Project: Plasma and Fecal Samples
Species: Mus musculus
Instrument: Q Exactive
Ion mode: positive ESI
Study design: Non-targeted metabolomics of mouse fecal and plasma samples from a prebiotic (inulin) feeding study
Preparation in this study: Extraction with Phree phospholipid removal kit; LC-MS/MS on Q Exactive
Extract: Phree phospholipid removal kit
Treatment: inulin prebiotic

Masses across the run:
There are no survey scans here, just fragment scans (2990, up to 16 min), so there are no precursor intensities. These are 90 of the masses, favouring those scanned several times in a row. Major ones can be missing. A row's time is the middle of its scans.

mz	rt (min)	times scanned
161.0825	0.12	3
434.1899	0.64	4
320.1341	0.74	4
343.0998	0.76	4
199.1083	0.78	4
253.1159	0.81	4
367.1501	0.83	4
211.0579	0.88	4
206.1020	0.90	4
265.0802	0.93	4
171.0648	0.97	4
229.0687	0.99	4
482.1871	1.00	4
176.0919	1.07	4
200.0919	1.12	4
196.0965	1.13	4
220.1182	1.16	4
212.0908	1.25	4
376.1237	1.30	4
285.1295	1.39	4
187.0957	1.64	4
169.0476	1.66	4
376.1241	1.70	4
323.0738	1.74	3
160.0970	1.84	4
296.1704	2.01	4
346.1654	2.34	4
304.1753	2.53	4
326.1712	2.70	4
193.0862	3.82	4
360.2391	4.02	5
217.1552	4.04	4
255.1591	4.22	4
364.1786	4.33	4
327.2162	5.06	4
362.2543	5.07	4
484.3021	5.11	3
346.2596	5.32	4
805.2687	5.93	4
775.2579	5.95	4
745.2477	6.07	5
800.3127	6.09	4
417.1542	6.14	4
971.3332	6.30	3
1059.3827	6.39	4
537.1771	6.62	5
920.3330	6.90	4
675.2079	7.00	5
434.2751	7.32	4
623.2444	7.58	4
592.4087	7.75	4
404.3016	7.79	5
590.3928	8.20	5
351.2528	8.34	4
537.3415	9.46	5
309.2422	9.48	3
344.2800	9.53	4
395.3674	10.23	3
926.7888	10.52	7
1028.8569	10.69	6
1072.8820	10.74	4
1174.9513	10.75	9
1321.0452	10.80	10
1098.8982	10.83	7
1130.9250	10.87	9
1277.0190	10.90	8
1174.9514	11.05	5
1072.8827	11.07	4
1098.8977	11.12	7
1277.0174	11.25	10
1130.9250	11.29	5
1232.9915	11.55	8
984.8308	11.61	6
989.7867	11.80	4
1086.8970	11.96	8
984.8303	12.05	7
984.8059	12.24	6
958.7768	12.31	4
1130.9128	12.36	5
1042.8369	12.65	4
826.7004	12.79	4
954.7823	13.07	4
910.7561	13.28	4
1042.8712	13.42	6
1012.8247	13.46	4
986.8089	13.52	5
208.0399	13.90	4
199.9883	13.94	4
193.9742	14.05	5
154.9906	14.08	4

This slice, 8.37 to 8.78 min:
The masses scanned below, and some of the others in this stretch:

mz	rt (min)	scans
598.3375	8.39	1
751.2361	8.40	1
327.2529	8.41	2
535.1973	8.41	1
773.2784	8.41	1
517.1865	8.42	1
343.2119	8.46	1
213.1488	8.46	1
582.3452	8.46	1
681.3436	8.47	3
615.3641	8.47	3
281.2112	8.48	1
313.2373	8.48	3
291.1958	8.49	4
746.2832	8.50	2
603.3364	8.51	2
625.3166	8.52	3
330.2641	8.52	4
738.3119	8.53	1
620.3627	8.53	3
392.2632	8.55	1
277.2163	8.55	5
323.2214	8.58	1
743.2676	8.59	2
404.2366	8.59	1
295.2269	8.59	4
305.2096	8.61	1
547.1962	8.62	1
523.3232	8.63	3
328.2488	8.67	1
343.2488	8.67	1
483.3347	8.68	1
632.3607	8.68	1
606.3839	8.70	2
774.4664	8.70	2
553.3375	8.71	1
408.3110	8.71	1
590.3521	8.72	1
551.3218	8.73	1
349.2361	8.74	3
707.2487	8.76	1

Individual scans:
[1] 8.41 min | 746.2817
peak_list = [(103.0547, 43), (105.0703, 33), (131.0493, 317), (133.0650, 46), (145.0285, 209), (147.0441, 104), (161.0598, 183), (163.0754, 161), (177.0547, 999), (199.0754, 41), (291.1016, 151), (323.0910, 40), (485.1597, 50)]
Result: Ion C40H44NO13+, likely [M+NH4]+ of C40H40O13; structure open.
Fragment ions: m/z 103.0547 C8H7+ | m/z 131.0493 C9H7O+ | m/z 133.0650 C9H9O+ | m/z 145.0285 C9H5O2+ | m/z 147.0441 C9H7O2+ | m/z 161.0598 C10H9O2+ | m/z 163.0754 C10H11O2+ | m/z 177.0547 C10H9O3+ | m/z 199.0754 C13H11O2+ | m/z 291.1016 C19H15O3+ | m/z 323.0910 C19H15O5+ | m/z 485.1597 C29H25O7+
Candidates for C40H40O13 [M+NH4]+, with the chance of each: 22% COc1cc(C=CC(=O)OCC=Cc2ccc(OC(COC(=O)C=Cc3ccc(O)c(OC)c3)C(O)c3ccc(O)c(OC)c3)c(OC)c2)ccc1O (in silico) | 78% something else

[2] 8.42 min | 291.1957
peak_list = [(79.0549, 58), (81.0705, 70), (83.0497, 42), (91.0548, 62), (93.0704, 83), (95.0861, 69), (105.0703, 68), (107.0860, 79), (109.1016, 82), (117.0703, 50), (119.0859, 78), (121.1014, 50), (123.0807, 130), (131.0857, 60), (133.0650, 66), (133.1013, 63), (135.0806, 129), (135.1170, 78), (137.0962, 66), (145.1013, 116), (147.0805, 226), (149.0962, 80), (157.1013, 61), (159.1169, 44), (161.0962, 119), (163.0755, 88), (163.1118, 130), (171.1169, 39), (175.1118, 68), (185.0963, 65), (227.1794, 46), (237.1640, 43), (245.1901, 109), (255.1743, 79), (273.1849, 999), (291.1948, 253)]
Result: The ion is C18H27O3+.
Fragment ions: m/z 79.0549 C6H7+ | m/z 81.0705 C6H9+ | m/z 83.0497 C5H7O+ | m/z 91.0548 C7H7+ | m/z 93.0704 C7H9+ | m/z 95.0861 C7H11+ | m/z 105.0703 C8H9+ | m/z 107.0860 C8H11+ | m/z 109.1016 C8H13+ | m/z 117.0703 C9H9+ | m/z 119.0859 C9H11+ | m/z 121.1014 C9H13+ | m/z 123.0807 C8H11O+ | m/z 131.0857 C10H11+ | m/z 133.0650 C9H9O+ | m/z 133.1013 C10H13+ | m/z 135.0806 C9H11O+ | m/z 135.1170 C10H15+ | m/z 137.0962 C9H13O+ | m/z 145.1013 C11H13+ | m/z 147.0805 C10H11O+ | m/z 149.0962 C10H13O+ | m/z 157.1013 C12H13+ | m/z 159.1169 C12H15+ | m/z 161.0962 C11H13O+ | m/z 163.0755 C10H11O2+ | m/z 163.1118 C11H15O+ | m/z 175.1118 C12H15O+ | m/z 227.1794 C17H23+ loss of CH2O2 + H2O | m/z 237.1640 C18H21+ loss of 3 H2O | m/z 245.1901 C17H25O+ loss of CH2O2 | m/z 255.1743 C18H23O+ loss of 2 H2O | m/z 273.1849 C18H25O2+ loss of H2O | m/z 291.1948 precursor

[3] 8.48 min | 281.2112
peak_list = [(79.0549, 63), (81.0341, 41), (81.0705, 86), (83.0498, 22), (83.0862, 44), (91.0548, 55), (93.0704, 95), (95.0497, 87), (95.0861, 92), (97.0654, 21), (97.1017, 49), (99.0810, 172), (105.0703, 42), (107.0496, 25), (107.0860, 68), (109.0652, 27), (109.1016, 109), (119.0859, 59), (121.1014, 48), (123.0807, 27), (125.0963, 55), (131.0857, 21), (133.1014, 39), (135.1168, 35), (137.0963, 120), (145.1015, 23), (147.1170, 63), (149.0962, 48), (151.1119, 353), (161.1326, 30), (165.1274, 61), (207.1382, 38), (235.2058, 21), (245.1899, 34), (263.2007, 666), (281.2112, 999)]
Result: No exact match. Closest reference: FA 18:2;O ([M+H]+ 297.2424), shifted by -16.0313 (-CH4). Formula C17H28O3, [M+H]+. The scaffold is a hypothesis.
Fragment ions: m/z 79.0549 C6H7+ | m/z 81.0705 C6H9+ | m/z 83.0498 C5H7O+ | m/z 83.0862 C6H11+ | m/z 91.0548 C7H7+ | m/z 93.0704 C7H9+ | m/z 95.0497 C6H7O+ | m/z 95.0861 C7H11+ | m/z 97.1017 C7H13+ | m/z 99.0810 C6H11O+ | m/z 105.0703 C8H9+ | m/z 107.0860 C8H11+ | m/z 109.1016 C8H13+ | m/z 119.0859 C9H11+ | m/z 121.1014 C9H13+ | m/z 123.0807 C8H11O+ | m/z 131.0857 C10H11+ | m/z 133.1014 C10H13+ | m/z 135.1168 C10H15+ | m/z 137.0963 C9H13O+ | m/z 145.1015 C11H13+ | m/z 147.1170 C11H15+ | m/z 149.0962 C10H13O+ | m/z 151.1119 C10H15O+ | m/z 161.1326 C12H17+ | m/z 165.1274 C11H17O+ | m/z 207.1382 C13H19O2+ loss of C4H10O | m/z 235.2058 C16H27O+ loss of CH2O2 | m/z 245.1899 C17H25O+ loss of 2 H2O | m/z 263.2007 C17H27O2+ loss of H2O | m/z 281.2112 precursor

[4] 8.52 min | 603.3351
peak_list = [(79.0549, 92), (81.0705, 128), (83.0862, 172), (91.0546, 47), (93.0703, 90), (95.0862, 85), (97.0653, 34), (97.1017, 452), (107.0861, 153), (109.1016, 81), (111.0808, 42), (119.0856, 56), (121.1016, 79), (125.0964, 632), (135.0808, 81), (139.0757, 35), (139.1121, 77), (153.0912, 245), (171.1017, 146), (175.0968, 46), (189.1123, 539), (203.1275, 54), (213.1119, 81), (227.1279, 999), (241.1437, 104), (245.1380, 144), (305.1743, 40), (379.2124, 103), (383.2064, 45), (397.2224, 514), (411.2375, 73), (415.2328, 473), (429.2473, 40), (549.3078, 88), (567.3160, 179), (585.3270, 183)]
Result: Tentative composition C30H51O12+.
Fragment ions: m/z 79.0549 C6H7+ | m/z 81.0705 C6H9+ | m/z 83.0862 C6H11+ | m/z 91.0546 C7H7+ | m/z 93.0703 C7H9+ | m/z 95.0862 C7H11+ | m/z 97.1017 C7H13+ | m/z 107.0861 C8H11+ | m/z 109.1016 C8H13+ | m/z 111.0808 C7H11O+ | m/z 119.0856 C9H11+ | m/z 121.1016 C9H13+ | m/z 125.0964 C8H13O+ | m/z 135.0808 C9H11O+ | m/z 139.1121 C9H15O+ | m/z 153.0912 C9H13O2+ | m/z 171.1017 C9H15O3+ | m/z 175.0968 C8H15O4+ | m/z 189.1123 C9H17O4+ | m/z 203.1275 C10H19O4+ | m/z 213.1119 C11H17O4+ | m/z 227.1279 C12H19O4+ | m/z 241.1437 C13H21O4+ | m/z 245.1380 C12H21O5+ | m/z 305.1743 C18H25O4+ | m/z 379.2124 C21H31O6+ | m/z 383.2064 C20H31O7+ | m/z 397.2224 C21H33O7+ | m/z 411.2375 C22H35O7+ | m/z 415.2328 C21H35O8+ | m/z 549.3078 C30H45O9+ loss of 3 H2O | m/z 567.3160 C30H47O10+ loss of 2 H2O | m/z 585.3270 C30H49O11+ loss of H2O

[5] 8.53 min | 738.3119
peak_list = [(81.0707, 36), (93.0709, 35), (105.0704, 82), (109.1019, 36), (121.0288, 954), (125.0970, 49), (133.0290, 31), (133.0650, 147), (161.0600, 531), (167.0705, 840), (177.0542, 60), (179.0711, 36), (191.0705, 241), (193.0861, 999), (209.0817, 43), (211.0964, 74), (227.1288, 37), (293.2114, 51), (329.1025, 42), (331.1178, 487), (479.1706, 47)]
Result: Formula candidates: C39H48NO13+ 0.51. If C39H48NO13+: fragment formulas: 479.1706 C27H27O8+, 331.1178 C18H19O6+, 329.1025 C18H17O6+, 293.2114 C18H29O3+, 211.0964 C11H15O4+, 209.0817 C11H13O4+, 193.0861 C11H13O3+, 191.0705 C11H11O3+, 177.0542 C10H9O3+, 167.0705 C9H11O3+, 161.0600 C10H9O2+, 133.0650 C9H9O+, 125.0970 C8H13O+, 121.0288 C7H5O2+, 105.0704 C8H9+. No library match.

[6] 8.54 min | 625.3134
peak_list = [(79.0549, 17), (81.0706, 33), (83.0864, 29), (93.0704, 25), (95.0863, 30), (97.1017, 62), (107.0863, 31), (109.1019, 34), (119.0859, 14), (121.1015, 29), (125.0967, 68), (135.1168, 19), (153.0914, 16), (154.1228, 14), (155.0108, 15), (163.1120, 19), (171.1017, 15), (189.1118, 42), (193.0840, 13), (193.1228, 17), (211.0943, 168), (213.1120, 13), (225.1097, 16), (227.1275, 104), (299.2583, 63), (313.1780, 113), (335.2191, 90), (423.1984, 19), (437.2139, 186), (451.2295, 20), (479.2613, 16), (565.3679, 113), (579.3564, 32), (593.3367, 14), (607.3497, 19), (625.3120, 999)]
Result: Small ions: 171.1017 C9H15O3+, 163.1120 C11H15O+, 154.1228 C9H16NO+, 135.1168 C10H15+, 125.0967 C8H13O+, 121.1015 C9H13+, 119.0859 C9H11+, 109.1019 C8H13+, 107.0863 C8H11+, 97.1017 C7H13+, 95.0863 C7H11+, 93.0704 C7H9+, 81.0706 C6H9+, 79.0549 C6H7+. Formula: undetermined. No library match.

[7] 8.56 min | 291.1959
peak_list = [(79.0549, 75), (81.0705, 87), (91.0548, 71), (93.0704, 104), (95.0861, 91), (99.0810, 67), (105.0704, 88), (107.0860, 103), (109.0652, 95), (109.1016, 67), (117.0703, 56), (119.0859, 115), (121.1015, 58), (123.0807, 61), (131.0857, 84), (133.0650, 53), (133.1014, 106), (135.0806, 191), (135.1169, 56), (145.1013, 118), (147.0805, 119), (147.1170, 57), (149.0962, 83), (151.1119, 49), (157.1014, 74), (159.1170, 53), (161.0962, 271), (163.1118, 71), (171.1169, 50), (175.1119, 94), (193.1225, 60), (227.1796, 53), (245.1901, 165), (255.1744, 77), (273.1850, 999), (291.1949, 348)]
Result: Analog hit: FA 18:2;O3 | [M+H-2H2O]+ | delta -2.0157 | -H2. Ion formula C18H27O3+. Treat the relationship as a lead only.
Fragment ions: m/z 79.0549 C6H7+ | m/z 81.0705 C6H9+ | m/z 91.0548 C7H7+ | m/z 93.0704 C7H9+ | m/z 95.0861 C7H11+ | m/z 105.0704 C8H9+ | m/z 107.0860 C8H11+ | m/z 109.0652 C7H9O+ | m/z 109.1016 C8H13+ | m/z 117.0703 C9H9+ | m/z 119.0859 C9H11+ | m/z 121.1015 C9H13+ | m/z 123.0807 C8H11O+ | m/z 131.0857 C10H11+ | m/z 133.0650 C9H9O+ | m/z 133.1014 C10H13+ | m/z 135.0806 C9H11O+ | m/z 135.1169 C10H15+ | m/z 145.1013 C11H13+ | m/z 147.0805 C10H11O+ | m/z 147.1170 C11H15+ | m/z 149.0962 C10H13O+ | m/z 151.1119 C10H15O+ | m/z 157.1014 C12H13+ | m/z 159.1170 C12H15+ | m/z 161.0962 C11H13O+ | m/z 163.1118 C11H15O+ | m/z 171.1169 C13H15+ | m/z 227.1796 C17H23+ loss of CH2O2 + H2O | m/z 245.1901 C17H25O+ loss of CH2O2 | m/z 255.1744 C18H23O+ loss of 2 H2O | m/z 273.1850 C18H25O2+ loss of H2O | m/z 291.1949 precursor

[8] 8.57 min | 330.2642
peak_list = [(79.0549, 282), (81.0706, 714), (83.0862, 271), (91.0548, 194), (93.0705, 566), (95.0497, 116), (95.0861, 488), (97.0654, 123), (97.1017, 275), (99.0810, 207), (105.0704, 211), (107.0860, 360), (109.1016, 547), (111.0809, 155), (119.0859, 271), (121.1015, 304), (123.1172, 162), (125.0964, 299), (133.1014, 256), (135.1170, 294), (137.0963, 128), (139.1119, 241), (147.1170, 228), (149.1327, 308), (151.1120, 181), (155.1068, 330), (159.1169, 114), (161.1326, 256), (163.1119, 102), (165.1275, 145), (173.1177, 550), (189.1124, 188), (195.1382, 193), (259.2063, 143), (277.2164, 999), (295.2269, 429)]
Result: Ion C18H36NO4+, likely [M+NH4]+ of C18H32O4; structure open.
Fragment ions: m/z 79.0549 C6H7+ | m/z 81.0706 C6H9+ | m/z 83.0862 C6H11+ | m/z 91.0548 C7H7+ | m/z 93.0705 C7H9+ | m/z 95.0497 C6H7O+ | m/z 95.0861 C7H11+ | m/z 97.0654 C6H9O+ | m/z 97.1017 C7H13+ | m/z 99.0810 C6H11O+ | m/z 105.0704 C8H9+ | m/z 107.0860 C8H11+ | m/z 109.1016 C8H13+ | m/z 111.0809 C7H11O+ | m/z 119.0859 C9H11+ | m/z 121.1015 C9H13+ | m/z 123.1172 C9H15+ | m/z 125.0964 C8H13O+ | m/z 133.1014 C10H13+ | m/z 135.1170 C10H15+ | m/z 137.0963 C9H13O+ | m/z 139.1119 C9H15O+ | m/z 147.1170 C11H15+ | m/z 149.1327 C11H17+ | m/z 151.1120 C10H15O+ | m/z 155.1068 C9H15O2+ | m/z 159.1169 C12H15+ | m/z 161.1326 C12H17+ | m/z 163.1119 C11H15O+ | m/z 165.1275 C11H17O+ | m/z 173.1177 C9H17O3+ | m/z 189.1124 C9H17O4+ | m/z 259.2063 C18H27O+ | m/z 277.2164 C18H29O2+ loss of 2 H2O + NH3 | m/z 295.2269 C18H31O3+ loss of H2O + NH3

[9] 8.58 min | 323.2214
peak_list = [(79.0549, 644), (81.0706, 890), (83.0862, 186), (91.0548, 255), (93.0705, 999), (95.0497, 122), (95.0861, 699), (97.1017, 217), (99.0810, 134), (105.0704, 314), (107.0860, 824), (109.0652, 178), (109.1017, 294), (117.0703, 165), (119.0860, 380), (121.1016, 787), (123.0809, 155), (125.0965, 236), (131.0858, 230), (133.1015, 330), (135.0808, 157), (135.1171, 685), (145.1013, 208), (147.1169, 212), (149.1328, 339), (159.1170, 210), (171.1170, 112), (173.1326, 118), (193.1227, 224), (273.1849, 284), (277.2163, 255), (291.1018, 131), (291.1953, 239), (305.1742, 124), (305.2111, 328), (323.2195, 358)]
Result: The ion is C19H31O4+.
Fragment ions: m/z 79.0549 C6H7+ | m/z 81.0706 C6H9+ | m/z 83.0862 C6H11+ | m/z 91.0548 C7H7+ | m/z 93.0705 C7H9+ | m/z 95.0497 C6H7O+ | m/z 95.0861 C7H11+ | m/z 97.1017 C7H13+ | m/z 99.0810 C6H11O+ | m/z 105.0704 C8H9+ | m/z 107.0860 C8H11+ | m/z 109.0652 C7H9O+ | m/z 109.1017 C8H13+ | m/z 117.0703 C9H9+ | m/z 119.0860 C9H11+ | m/z 121.1016 C9H13+ | m/z 123.0809 C8H11O+ | m/z 125.0965 C8H13O+ | m/z 131.0858 C10H11+ | m/z 133.1015 C10H13+ | m/z 135.0808 C9H11O+ | m/z 135.1171 C10H15+ | m/z 145.1013 C11H13+ | m/z 147.1169 C11H15+ | m/z 149.1328 C11H17+ | m/z 159.1170 C12H15+ | m/z 171.1170 C13H15+ | m/z 173.1326 C13H17+ | m/z 193.1227 C12H17O2+ | m/z 273.1849 C18H25O2+ | m/z 277.2163 C18H29O2+ loss of CH2O2 | m/z 291.1953 C18H27O3+ loss of CH4O | m/z 305.2111 C19H29O3+ loss of H2O | m/z 323.2195 precursor

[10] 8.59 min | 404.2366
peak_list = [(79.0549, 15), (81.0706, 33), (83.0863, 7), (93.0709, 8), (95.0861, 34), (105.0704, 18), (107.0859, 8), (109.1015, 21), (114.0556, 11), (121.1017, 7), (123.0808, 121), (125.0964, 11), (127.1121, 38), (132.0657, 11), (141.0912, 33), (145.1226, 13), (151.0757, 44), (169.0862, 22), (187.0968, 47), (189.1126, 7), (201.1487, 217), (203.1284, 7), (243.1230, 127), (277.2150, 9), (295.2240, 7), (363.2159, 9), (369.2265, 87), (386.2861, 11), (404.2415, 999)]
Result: Small ions: 145.1226 C8H17O2+, 141.0912 C8H13O2+, 127.1121 C8H15O+, 125.0964 C8H13O+, 123.0808 C8H11O+, 114.0556 C5H8NO2+, 109.1015 C8H13+, 105.0704 C8H9+, 95.0861 C7H11+, 81.0706 C6H9+, 79.0549 C6H7+. Formula: undetermined. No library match.

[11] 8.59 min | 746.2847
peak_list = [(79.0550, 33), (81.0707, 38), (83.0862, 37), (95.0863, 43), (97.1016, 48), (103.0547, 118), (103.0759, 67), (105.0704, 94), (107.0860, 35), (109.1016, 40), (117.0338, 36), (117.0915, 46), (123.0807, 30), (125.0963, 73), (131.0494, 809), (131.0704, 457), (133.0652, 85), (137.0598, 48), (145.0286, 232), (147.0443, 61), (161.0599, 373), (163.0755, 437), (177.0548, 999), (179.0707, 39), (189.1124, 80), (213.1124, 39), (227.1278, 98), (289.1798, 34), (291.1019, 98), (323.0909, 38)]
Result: Ion C40H44NO13+, likely [M+NH4]+ of C40H40O13; structure open.
Fragment ions: m/z 95.0863 C7H11+ | m/z 97.1016 C7H13+ | m/z 103.0547 C8H7+ | m/z 103.0759 C5H11O2+ | m/z 105.0704 C8H9+ | m/z 117.0915 C6H13O2+ | m/z 125.0963 C8H13O+ | m/z 131.0494 C9H7O+ | m/z 131.0704 C6H11O3+ | m/z 133.0652 C9H9O+ | m/z 137.0598 C8H9O2+ | m/z 145.0286 C9H5O2+ | m/z 147.0443 C9H7O2+ | m/z 161.0599 C10H9O2+ | m/z 163.0755 C10H11O2+ | m/z 177.0548 C10H9O3+ | m/z 189.1124 C9H17O4+ | m/z 227.1278 C12H19O4+ | m/z 291.1019 C19H15O3+
Candidates for C40H40O13 [M+NH4]+, with the chance of each: 22% COc1cc(C=CC(=O)OCC=Cc2ccc(OC(COC(=O)C=Cc3ccc(O)c(OC)c3)C(O)c3ccc(O)c(OC)c3)c(OC)c2)ccc1O (in silico) | 78% something else

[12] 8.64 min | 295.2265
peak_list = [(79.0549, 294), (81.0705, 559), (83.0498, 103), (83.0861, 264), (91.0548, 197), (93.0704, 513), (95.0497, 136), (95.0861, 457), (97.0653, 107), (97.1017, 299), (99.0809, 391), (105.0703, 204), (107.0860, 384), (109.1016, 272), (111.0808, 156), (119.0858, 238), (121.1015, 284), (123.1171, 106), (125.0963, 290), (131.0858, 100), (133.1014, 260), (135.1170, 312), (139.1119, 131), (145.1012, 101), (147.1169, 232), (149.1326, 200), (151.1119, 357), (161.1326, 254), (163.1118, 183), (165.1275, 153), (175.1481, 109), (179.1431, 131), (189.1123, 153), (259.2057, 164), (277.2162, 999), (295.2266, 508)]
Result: The ion is C18H31O3+.
Fragment ions: m/z 79.0549 C6H7+ | m/z 81.0705 C6H9+ | m/z 83.0498 C5H7O+ | m/z 83.0861 C6H11+ | m/z 91.0548 C7H7+ | m/z 93.0704 C7H9+ | m/z 95.0497 C6H7O+ | m/z 95.0861 C7H11+ | m/z 97.0653 C6H9O+ | m/z 97.1017 C7H13+ | m/z 99.0809 C6H11O+ | m/z 105.0703 C8H9+ | m/z 107.0860 C8H11+ | m/z 109.1016 C8H13+ | m/z 111.0808 C7H11O+ | m/z 119.0858 C9H11+ | m/z 121.1015 C9H13+ | m/z 123.1171 C9H15+ | m/z 125.0963 C8H13O+ | m/z 131.0858 C10H11+ | m/z 133.1014 C10H13+ | m/z 135.1170 C10H15+ | m/z 139.1119 C9H15O+ | m/z 145.1012 C11H13+ | m/z 147.1169 C11H15+ | m/z 149.1326 C11H17+ | m/z 151.1119 C10H15O+ | m/z 161.1326 C12H17+ | m/z 163.1118 C11H15O+ | m/z 165.1275 C11H17O+ | m/z 175.1481 C13H19+ | m/z 179.1431 C12H19O+ | m/z 259.2057 C18H27O+ loss of 2 H2O | m/z 277.2162 C18H29O2+ loss of H2O | m/z 295.2266 precursor

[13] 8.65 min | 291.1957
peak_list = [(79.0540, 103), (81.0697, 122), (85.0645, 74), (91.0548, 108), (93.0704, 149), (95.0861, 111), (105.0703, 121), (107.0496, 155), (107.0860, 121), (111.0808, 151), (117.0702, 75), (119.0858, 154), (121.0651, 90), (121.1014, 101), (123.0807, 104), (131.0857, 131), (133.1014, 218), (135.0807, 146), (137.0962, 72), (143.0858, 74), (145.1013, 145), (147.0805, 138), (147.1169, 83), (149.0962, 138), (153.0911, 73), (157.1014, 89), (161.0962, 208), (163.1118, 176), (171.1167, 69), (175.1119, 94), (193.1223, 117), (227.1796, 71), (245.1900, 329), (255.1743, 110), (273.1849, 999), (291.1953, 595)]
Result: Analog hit: 1,7,7-Trimethyl-1,2,3,3a,5a,6,7,8-Octahydrocyclopenta[c]pentalene-4-Carboxylic Acid | CC1CCC2C(C(=O)O)=CC3CC(C)(C)CC132 | [M+H]+ | delta +56.0262 | +C3H4O. That gives C18H26O3 ([M+H]+). The formula is firmer than the structure.
Fragment ions: m/z 79.0540 C6H7+ | m/z 81.0697 C6H9+ | m/z 91.0548 C7H7+ | m/z 93.0704 C7H9+ | m/z 95.0861 C7H11+ | m/z 105.0703 C8H9+ | m/z 107.0860 C8H11+ | m/z 111.0808 C7H11O+ | m/z 119.0858 C9H11+ | m/z 121.0651 C8H9O+ | m/z 121.1014 C9H13+ | m/z 123.0807 C8H11O+ | m/z 131.0857 C10H11+ | m/z 133.1014 C10H13+ | m/z 135.0807 C9H11O+ | m/z 137.0962 C9H13O+ | m/z 143.0858 C11H11+ | m/z 145.1013 C11H13+ | m/z 147.0805 C10H11O+ | m/z 147.1169 C11H15+ | m/z 149.0962 C10H13O+ | m/z 153.0911 C9H13O2+ | m/z 157.1014 C12H13+ | m/z 161.0962 C11H13O+ | m/z 163.1118 C11H15O+ | m/z 171.1167 C13H15+ | m/z 175.1119 C12H15O+ | m/z 193.1223 C12H17O2+ loss of C6H10O | m/z 245.1900 C17H25O+ loss of CH2O2 | m/z 255.1743 C18H23O+ loss of 2 H2O | m/z 273.1849 C18H25O2+ loss of H2O | m/z 291.1953 precursor

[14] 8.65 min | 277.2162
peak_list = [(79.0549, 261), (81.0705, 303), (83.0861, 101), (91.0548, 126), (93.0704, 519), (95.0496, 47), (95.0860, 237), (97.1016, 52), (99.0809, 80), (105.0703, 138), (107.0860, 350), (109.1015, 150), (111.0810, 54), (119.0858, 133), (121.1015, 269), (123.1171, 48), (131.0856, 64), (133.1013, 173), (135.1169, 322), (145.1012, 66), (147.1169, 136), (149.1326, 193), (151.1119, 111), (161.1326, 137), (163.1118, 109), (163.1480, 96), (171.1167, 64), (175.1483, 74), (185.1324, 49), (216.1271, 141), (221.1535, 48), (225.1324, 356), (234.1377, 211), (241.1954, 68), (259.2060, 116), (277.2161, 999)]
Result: The ion is C18H29O2+.
Fragment ions: m/z 79.0549 C6H7+ | m/z 81.0705 C6H9+ | m/z 83.0861 C6H11+ | m/z 91.0548 C7H7+ | m/z 93.0704 C7H9+ | m/z 95.0496 C6H7O+ | m/z 95.0860 C7H11+ | m/z 97.1016 C7H13+ | m/z 99.0809 C6H11O+ | m/z 105.0703 C8H9+ | m/z 107.0860 C8H11+ | m/z 109.1015 C8H13+ | m/z 111.0810 C7H11O+ | m/z 119.0858 C9H11+ | m/z 121.1015 C9H13+ | m/z 123.1171 C9H15+ | m/z 131.0856 C10H11+ | m/z 133.1013 C10H13+ | m/z 135.1169 C10H15+ | m/z 145.1012 C11H13+ | m/z 147.1169 C11H15+ | m/z 149.1326 C11H17+ | m/z 151.1119 C10H15O+ | m/z 161.1326 C12H17+ | m/z 163.1118 C11H15O+ | m/z 163.1480 C12H19+ | m/z 175.1483 C13H19+ | m/z 221.1535 C14H21O2+ loss of C4H8 | m/z 241.1954 C18H25+ loss of 2 H2O | m/z 259.2060 C18H27O+ loss of H2O | m/z 277.2161 precursor

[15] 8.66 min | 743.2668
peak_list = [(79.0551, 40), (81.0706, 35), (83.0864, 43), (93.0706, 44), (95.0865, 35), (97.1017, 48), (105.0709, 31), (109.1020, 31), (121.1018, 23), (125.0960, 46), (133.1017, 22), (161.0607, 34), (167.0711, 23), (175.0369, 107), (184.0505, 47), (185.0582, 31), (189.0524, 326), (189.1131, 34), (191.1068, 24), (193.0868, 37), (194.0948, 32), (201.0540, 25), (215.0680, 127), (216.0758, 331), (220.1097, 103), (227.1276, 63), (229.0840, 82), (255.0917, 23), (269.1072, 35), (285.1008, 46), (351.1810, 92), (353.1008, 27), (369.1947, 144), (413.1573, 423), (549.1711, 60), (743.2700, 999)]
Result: Small ions: 167.0711 C9H11O3+, 133.1017 C10H13+, 125.0960 C8H13O+, 121.1018 C9H13+, 109.1020 C8H13+, 97.1017 C7H13+, 93.0706 C7H9+, 81.0706 C6H9+. Formula: undetermined. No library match.

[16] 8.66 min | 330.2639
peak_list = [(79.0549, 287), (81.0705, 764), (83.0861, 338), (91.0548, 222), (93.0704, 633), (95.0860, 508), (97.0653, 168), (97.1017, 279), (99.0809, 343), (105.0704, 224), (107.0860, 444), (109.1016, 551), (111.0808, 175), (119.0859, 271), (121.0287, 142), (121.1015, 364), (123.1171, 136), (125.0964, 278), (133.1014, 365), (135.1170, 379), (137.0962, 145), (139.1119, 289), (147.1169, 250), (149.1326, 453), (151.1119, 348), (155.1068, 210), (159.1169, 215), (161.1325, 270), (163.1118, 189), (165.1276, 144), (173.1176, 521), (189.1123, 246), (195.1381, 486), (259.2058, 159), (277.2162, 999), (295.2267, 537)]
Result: Ion C18H36NO4+, likely [M+NH4]+ of C18H32O4; structure open.
Fragment ions: m/z 79.0549 C6H7+ | m/z 81.0705 C6H9+ | m/z 83.0861 C6H11+ | m/z 91.0548 C7H7+ | m/z 93.0704 C7H9+ | m/z 95.0860 C7H11+ | m/z 97.0653 C6H9O+ | m/z 97.1017 C7H13+ | m/z 99.0809 C6H11O+ | m/z 105.0704 C8H9+ | m/z 107.0860 C8H11+ | m/z 109.1016 C8H13+ | m/z 111.0808 C7H11O+ | m/z 119.0859 C9H11+ | m/z 121.0287 C7H5O2+ | m/z 121.1015 C9H13+ | m/z 123.1171 C9H15+ | m/z 125.0964 C8H13O+ | m/z 133.1014 C10H13+ | m/z 135.1170 C10H15+ | m/z 137.0962 C9H13O+ | m/z 139.1119 C9H15O+ | m/z 147.1169 C11H15+ | m/z 149.1326 C11H17+ | m/z 151.1119 C10H15O+ | m/z 155.1068 C9H15O2+ | m/z 159.1169 C12H15+ | m/z 161.1325 C12H17+ | m/z 163.1118 C11H15O+ | m/z 165.1276 C11H17O+ | m/z 173.1176 C9H17O3+ | m/z 189.1123 C9H17O4+ | m/z 259.2058 C18H27O+ | m/z 277.2162 C18H29O2+ loss of 2 H2O + NH3 | m/z 295.2267 C18H31O3+ loss of H2O + NH3

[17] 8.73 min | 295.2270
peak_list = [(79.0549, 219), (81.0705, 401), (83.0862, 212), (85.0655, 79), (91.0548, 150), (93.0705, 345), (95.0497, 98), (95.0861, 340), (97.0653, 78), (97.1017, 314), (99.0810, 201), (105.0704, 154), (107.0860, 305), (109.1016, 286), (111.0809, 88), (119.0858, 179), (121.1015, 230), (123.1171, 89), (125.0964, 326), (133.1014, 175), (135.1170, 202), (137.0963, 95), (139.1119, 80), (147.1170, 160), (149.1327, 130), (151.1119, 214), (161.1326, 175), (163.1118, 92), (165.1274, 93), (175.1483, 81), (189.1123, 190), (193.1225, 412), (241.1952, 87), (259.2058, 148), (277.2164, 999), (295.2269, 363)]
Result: The ion is C18H31O3+. Class: Fatty Acyls.
Fragment ions: m/z 79.0549 C6H7+ | m/z 81.0705 C6H9+ | m/z 83.0862 C6H11+ | m/z 85.0655 C5H9O+ | m/z 91.0548 C7H7+ | m/z 93.0705 C7H9+ | m/z 95.0497 C6H7O+ | m/z 95.0861 C7H11+ | m/z 97.0653 C6H9O+ | m/z 97.1017 C7H13+ | m/z 99.0810 C6H11O+ | m/z 105.0704 C8H9+ | m/z 107.0860 C8H11+ | m/z 109.1016 C8H13+ | m/z 111.0809 C7H11O+ | m/z 119.0858 C9H11+ | m/z 121.1015 C9H13+ | m/z 123.1171 C9H15+ | m/z 125.0964 C8H13O+ | m/z 133.1014 C10H13+ | m/z 135.1170 C10H15+ | m/z 137.0963 C9H13O+ | m/z 139.1119 C9H15O+ | m/z 147.1170 C11H15+ | m/z 149.1327 C11H17+ | m/z 151.1119 C10H15O+ | m/z 161.1326 C12H17+ | m/z 163.1118 C11H15O+ | m/z 165.1274 C11H17O+ | m/z 175.1483 C13H19+ | m/z 193.1225 C12H17O2+ | m/z 241.1952 C18H25+ loss of 3 H2O | m/z 259.2058 C18H27O+ loss of 2 H2O | m/z 277.2164 C18H29O2+ loss of H2O | m/z 295.2269 precursor

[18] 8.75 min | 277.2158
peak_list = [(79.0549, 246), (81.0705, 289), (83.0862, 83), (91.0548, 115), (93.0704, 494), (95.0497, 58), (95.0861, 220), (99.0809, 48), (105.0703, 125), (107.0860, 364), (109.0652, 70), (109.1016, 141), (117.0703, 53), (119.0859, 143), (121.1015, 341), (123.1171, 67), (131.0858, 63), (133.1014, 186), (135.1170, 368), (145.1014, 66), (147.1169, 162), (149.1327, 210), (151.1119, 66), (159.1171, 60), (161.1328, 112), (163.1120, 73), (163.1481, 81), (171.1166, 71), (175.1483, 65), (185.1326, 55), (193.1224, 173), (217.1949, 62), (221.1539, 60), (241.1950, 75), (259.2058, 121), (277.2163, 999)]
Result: The ion is C18H29O2+.
Fragment ions: m/z 79.0549 C6H7+ | m/z 81.0705 C6H9+ | m/z 83.0862 C6H11+ | m/z 91.0548 C7H7+ | m/z 93.0704 C7H9+ | m/z 95.0497 C6H7O+ | m/z 95.0861 C7H11+ | m/z 99.0809 C6H11O+ | m/z 105.0703 C8H9+ | m/z 107.0860 C8H11+ | m/z 109.0652 C7H9O+ | m/z 109.1016 C8H13+ | m/z 117.0703 C9H9+ | m/z 119.0859 C9H11+ | m/z 121.1015 C9H13+ | m/z 123.1171 C9H15+ | m/z 131.0858 C10H11+ | m/z 133.1014 C10H13+ | m/z 135.1170 C10H15+ | m/z 145.1014 C11H13+ | m/z 147.1169 C11H15+ | m/z 149.1327 C11H17+ | m/z 151.1119 C10H15O+ | m/z 159.1171 C12H15+ | m/z 161.1328 C12H17+ | m/z 163.1120 C11H15O+ | m/z 163.1481 C12H19+ | m/z 175.1483 C13H19+ | m/z 193.1224 C12H17O2+ loss of C6H12 | m/z 217.1949 C16H25+ loss of C2H4O2 | m/z 221.1539 C14H21O2+ loss of C4H8 | m/z 241.1950 C18H25+ loss of 2 H2O | m/z 259.2058 C18H27O+ loss of H2O | m/z 277.2163 precursor

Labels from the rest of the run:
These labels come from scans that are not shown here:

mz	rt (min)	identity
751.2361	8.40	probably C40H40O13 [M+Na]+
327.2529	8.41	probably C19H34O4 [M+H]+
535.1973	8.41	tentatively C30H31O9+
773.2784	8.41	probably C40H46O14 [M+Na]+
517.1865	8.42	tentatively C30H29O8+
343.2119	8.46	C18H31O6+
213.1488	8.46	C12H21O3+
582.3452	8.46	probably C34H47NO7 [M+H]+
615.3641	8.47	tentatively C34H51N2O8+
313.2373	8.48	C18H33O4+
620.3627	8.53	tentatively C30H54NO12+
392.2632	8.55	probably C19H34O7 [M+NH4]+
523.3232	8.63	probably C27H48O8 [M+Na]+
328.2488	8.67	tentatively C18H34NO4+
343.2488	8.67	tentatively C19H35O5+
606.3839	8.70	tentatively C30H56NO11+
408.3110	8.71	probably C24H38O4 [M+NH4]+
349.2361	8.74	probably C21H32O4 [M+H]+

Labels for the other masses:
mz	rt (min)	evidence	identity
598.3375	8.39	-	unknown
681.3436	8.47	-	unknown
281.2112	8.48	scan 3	probably C17H28O3 [M+H]+
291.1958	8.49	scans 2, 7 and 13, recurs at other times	probably C18H26O3 [M+H]+ (perhaps background, or a peak's tail)
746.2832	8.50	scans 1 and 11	probably C40H40O13 [M+NH4]+
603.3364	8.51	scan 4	tentatively C30H51O12+
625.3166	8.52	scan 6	unknown
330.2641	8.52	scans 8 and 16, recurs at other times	probably C18H32O4 [M+NH4]+ (perhaps background, or a peak's tail)
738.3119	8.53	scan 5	unknown
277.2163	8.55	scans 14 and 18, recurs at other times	C18H29O2+ (perhaps background, or a peak's tail)
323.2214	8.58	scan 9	C19H31O4+
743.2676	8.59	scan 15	unknown
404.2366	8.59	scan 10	unknown
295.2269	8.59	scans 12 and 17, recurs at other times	C18H31O3+ (perhaps background, or a peak's tail)
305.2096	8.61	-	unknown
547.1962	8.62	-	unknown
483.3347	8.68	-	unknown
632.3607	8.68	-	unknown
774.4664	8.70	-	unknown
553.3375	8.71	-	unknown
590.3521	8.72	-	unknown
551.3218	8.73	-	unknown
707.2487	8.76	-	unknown